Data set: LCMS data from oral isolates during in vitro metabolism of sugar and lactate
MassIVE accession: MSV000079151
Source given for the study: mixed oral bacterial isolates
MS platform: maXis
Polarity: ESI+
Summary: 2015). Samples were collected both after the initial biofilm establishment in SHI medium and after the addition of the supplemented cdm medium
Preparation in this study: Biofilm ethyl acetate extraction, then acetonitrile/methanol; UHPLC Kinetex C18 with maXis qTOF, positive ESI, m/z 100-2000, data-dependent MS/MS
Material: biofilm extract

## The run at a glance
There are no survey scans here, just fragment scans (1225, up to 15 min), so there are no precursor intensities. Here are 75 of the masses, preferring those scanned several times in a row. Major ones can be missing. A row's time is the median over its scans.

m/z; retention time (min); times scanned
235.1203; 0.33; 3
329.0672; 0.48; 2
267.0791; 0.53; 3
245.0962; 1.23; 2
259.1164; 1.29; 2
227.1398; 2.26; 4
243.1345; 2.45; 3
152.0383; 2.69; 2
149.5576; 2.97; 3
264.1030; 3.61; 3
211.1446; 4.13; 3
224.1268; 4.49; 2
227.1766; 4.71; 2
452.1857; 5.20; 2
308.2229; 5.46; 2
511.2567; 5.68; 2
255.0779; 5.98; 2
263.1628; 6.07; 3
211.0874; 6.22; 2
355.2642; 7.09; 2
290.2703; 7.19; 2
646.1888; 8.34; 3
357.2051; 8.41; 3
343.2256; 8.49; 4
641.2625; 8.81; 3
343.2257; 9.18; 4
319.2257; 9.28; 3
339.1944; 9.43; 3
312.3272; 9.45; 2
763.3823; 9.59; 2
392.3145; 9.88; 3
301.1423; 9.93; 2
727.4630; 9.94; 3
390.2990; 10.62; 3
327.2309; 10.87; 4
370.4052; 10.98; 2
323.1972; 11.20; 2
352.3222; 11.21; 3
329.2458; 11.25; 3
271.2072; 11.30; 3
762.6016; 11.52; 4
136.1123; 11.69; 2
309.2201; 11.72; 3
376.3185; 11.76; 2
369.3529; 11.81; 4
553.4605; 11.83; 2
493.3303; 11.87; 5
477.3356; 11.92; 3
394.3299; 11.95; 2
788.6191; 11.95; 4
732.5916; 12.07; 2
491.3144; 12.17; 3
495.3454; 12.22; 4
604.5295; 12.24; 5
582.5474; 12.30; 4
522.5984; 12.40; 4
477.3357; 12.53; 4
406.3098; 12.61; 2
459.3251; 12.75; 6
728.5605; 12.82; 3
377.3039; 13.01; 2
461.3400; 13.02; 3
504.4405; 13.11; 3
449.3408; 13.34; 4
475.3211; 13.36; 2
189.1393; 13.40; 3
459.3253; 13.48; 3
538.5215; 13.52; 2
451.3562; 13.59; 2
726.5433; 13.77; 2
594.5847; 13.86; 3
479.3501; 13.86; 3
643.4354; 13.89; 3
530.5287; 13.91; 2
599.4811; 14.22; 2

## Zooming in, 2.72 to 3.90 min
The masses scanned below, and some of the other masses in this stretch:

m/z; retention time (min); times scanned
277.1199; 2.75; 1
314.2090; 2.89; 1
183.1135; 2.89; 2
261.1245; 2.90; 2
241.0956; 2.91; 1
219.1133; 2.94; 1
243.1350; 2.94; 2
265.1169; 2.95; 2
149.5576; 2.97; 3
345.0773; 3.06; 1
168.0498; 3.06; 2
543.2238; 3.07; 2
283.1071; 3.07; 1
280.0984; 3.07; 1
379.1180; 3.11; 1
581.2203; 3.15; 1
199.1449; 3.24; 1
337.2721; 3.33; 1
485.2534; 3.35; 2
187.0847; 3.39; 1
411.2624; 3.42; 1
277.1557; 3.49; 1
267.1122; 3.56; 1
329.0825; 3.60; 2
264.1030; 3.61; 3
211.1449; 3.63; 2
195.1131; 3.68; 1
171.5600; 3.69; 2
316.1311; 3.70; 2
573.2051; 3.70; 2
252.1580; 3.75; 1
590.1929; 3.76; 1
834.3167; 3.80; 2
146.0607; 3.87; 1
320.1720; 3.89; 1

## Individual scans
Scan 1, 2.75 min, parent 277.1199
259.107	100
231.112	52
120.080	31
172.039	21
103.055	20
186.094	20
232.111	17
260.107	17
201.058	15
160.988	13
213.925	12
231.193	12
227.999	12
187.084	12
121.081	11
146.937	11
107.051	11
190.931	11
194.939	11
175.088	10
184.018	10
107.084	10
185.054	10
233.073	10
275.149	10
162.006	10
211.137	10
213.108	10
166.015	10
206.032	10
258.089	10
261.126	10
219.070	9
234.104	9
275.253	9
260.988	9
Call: C14H17N2O4+; most likely C14H16N2O4 as [M+H]+. No structure assigned. (p = 0.74).
Peak formulas, by exact mass:
  259.107 C14H15N2O3+ (loss of H2O)
  231.112 C13H15N2O2+ (loss of CH2O2)
  185.054 C7H9N2O4+ (loss of C7H8)
  175.088 C10H11N2O+
  172.039 C10H6NO2+
  120.080 C8H10N+
  107.084 C8H11+
  103.055 C8H7+

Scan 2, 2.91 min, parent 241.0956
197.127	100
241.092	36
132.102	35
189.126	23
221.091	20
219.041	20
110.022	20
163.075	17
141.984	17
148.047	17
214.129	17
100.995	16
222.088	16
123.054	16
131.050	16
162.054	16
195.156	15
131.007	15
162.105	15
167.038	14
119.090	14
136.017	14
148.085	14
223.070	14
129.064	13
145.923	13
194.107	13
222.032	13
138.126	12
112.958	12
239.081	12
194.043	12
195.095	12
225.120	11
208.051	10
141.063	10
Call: Best ion formula, uncertain: C12H14N2NaO2+. Another ion of the same compound would help confirm this. Some main peaks are unassigned, so the spectrum may be mixed.

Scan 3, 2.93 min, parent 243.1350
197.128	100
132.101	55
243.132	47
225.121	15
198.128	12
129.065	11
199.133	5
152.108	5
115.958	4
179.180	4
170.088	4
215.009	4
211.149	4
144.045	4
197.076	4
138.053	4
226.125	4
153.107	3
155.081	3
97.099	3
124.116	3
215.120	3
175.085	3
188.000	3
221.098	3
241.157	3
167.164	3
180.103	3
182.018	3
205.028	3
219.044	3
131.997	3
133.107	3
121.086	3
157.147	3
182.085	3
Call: Ion formula C11H19N2O4+; adduct and structure open. (p = 1.00).
Peak formulas, by exact mass:
  243.132 precursor
  225.121 C11H17N2O3+ (loss of H2O)
  197.128 C10H17N2O2+ (loss of CH2O2)
  152.108 C9H14NO+ (loss of C2H5NO3)
  132.101 C6H14NO2+
  129.065 C5H9N2O2+
Candidates for C11H18N2O4 [M+H]+, with the chance of each:
  Pyroglutamylleucine, CC(C)CC(NC(=O)C1CCC(=O)N1)C(=O)O (0.25)
  other (0.75)

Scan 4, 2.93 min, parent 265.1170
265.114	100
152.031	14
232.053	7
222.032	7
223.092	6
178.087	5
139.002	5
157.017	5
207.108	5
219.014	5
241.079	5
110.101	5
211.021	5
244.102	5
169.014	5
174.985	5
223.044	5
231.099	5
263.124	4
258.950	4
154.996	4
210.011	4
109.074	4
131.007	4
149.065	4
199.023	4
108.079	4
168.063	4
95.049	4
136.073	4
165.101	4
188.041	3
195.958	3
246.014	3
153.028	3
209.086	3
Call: Best ion formula, uncertain: C11H18N2NaO4+. Another ion of the same compound would help confirm this.

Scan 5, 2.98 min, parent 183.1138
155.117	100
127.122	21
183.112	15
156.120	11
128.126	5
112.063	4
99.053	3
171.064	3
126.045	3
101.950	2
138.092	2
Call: Ion formula C9H15N2O2+; adduct and structure open. (p = 0.99).
Peak formulas, by exact mass:
  183.112 precursor
  155.117 C8H15N2O+ (loss of CO)
  127.122 C7H15N2+ (loss of C2O2)

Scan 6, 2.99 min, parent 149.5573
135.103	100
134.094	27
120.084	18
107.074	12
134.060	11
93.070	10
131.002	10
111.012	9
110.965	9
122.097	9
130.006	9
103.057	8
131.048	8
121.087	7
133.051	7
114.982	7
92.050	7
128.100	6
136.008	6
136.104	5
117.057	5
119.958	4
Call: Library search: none. No formula scored well.

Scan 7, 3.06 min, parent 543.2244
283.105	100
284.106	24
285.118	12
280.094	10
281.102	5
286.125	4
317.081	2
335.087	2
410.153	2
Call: Ion formula C28H32N4NaO6+; adduct and structure open. (p = 0.98)

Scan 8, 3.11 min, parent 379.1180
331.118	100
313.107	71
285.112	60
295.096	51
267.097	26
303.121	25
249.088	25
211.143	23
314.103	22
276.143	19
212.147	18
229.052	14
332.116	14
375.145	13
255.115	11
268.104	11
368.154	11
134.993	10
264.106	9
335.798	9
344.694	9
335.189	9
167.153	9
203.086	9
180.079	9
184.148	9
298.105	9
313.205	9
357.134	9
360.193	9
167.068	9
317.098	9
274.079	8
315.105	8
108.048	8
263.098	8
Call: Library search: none. Candidate ion formulas, none certain: C14H23N2O8S+ 0.20.

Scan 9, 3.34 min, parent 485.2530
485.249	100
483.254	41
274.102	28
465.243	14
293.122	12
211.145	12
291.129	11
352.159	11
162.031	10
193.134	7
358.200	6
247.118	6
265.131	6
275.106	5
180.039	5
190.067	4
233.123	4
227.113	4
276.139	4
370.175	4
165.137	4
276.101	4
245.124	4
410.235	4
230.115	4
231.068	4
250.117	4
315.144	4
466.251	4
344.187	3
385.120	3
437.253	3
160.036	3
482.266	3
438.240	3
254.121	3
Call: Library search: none. No formula scored well. Neutral losses: HF to 465.243.

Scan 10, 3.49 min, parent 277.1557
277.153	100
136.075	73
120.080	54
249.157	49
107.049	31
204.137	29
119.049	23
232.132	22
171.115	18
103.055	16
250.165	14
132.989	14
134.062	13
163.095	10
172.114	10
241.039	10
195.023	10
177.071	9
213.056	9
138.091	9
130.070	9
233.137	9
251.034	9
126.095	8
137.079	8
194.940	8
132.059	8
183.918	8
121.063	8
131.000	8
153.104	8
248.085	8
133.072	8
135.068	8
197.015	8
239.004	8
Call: Ion formula C15H21N2O3+; adduct and structure open. (p = 0.94).
Peak formulas, by exact mass:
  277.153 precursor
  249.157 C14H21N2O2+ (loss of CO)
  232.132 C14H18NO2+ (loss of CH3NO)
  204.137 C13H18NO+ (loss of C2H3NO2)
  177.071 C14H9+
  171.115 C13H15+
  138.091 C8H12NO+
  136.075 C8H10NO+
  134.062 C8H8NO+
  121.063 C8H9O+
  120.080 C8H10N+
  119.049 C8H7O+
  107.049 C7H7O+
  103.055 C8H7+
Candidates for C15H20N2O3 [M+H]+, with the chance of each:
  Cyclo(Tyr-Leu), CC(C)CC1NC(=O)C(Cc2ccc(O)cc2)NC1=O (0.10)
  CCC(C)C1NC(=O)C(Cc2ccc(O)cc2)NC1=O (0.07)
  other (0.83)

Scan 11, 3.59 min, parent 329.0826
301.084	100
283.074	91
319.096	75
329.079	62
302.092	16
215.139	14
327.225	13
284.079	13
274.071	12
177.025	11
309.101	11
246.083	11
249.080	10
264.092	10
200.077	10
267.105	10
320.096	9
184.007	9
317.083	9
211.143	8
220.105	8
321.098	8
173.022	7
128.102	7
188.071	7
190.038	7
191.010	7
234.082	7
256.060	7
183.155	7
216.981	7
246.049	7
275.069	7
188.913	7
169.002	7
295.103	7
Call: Best ion formula, uncertain: C21H13O4+. Another ion of the same compound would help confirm this. (p = 0.65).
Peak formulas, by exact mass:
  329.079 precursor
  301.084 C20H13O3+ (loss of CO)
  283.074 C20H11O2+ (loss of CH2O2)
  275.069 C18H11O3+ (loss of C3H2O)

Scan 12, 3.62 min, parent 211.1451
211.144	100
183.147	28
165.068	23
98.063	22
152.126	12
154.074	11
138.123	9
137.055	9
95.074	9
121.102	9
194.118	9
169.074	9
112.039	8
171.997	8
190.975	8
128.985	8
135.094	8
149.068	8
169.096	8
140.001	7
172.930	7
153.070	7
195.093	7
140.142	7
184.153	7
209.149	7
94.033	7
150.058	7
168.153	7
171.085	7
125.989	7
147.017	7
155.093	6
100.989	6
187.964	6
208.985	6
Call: Tentatively Cyclo(proline-leucine), CC(C)CC1NC(=O)C2CCCN2C1=O or a related isomer (C11H18N2O2, [M+H]+).

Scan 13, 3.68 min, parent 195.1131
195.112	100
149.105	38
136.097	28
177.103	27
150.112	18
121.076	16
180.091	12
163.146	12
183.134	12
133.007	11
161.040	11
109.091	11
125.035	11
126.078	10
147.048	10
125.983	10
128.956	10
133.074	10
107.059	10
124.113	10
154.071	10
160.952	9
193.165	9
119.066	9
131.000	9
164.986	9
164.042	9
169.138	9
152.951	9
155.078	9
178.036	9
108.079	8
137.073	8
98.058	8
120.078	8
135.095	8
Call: Best ion formula, uncertain: C10H15N2O2+.

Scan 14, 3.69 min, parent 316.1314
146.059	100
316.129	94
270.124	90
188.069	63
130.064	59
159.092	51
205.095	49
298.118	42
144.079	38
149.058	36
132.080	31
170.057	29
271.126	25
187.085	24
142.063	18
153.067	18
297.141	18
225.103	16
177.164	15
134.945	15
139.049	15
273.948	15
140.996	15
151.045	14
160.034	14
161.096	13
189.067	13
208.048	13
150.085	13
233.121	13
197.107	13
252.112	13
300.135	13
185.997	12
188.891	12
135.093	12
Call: Tentatively PyroGlu-Trp, O=C1CCC(C(=O)NC(Cc2c[nH]c3ccccc23)C(=O)O)N1 or a related isomer (C16H17N3O4, [M+H]+). (p = 0.64). Class: Carboxylic acids and derivatives.
Peak formulas, by exact mass:
  316.129 precursor
  298.118 C16H16N3O3+ (loss of H2O)
  270.124 C15H16N3O2+ (loss of CH2O2)
  252.112 C15H14N3O+ (loss of CH2O2 + H2O)
  225.103 C14H13N2O+ (loss of C2H5NO3)
  205.095 C11H13N2O2+
  197.107 C13H13N2+
  189.067 C10H9N2O2+
  188.069 C11H10NO2+
  187.085 C11H11N2O+
  170.057 C6H8N3O3+
  160.034 C4H6N3O4+
  159.092 C10H11N2+
  153.067 C7H9N2O2+
  150.085 C4H12N3O3+
  146.059 C9H8NO+
  144.079 C10H10N+
  139.049 C6H7N2O2+
  135.093 C8H11N2+
  132.080 C9H10N+
  130.064 C9H8N+

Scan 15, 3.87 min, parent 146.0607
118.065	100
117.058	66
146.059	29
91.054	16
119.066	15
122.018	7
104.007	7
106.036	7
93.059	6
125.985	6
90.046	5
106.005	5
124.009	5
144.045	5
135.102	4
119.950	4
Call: Ion formula C9H8NO+; adduct and structure open. (p = 1.00).
Peak formulas, by exact mass:
  146.059 precursor
  118.065 C8H8N+ (loss of CO)
  91.054 C7H7+ (loss of C2HNO)

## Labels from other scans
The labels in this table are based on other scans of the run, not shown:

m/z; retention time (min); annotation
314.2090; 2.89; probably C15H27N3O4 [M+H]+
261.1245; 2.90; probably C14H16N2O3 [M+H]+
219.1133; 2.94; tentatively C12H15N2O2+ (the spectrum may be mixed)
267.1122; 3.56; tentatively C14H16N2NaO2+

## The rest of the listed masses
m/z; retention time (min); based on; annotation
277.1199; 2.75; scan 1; probably C14H16N2O4 [M+H]+
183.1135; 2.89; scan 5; C9H15N2O2+
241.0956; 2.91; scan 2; tentatively C12H14N2NaO2+ (the spectrum may be mixed)
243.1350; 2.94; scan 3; C11H19N2O4+
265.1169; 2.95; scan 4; tentatively C11H18N2NaO4+
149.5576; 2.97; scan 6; unlabelled
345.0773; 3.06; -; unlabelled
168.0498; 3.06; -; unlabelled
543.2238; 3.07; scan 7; C28H32N4NaO6+
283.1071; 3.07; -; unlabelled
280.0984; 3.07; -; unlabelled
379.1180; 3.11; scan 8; unlabelled
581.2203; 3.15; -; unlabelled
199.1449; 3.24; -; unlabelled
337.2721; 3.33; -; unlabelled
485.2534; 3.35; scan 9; unlabelled
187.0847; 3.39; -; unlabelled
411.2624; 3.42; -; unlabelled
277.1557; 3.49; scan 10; C15H21N2O3+
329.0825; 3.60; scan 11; tentatively C21H13O4+
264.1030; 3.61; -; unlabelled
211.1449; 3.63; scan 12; tentatively Cyclo(proline-leucine) or an isomer, C11H18N2O2 [M+H]+
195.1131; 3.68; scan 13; tentatively C10H15N2O2+
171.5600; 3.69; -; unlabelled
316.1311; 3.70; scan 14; tentatively PyroGlu-Trp or an isomer, C16H17N3O4 [M+H]+
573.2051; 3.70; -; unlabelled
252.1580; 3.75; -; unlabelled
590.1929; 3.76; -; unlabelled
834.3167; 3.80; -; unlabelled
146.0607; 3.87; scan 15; C9H8NO+
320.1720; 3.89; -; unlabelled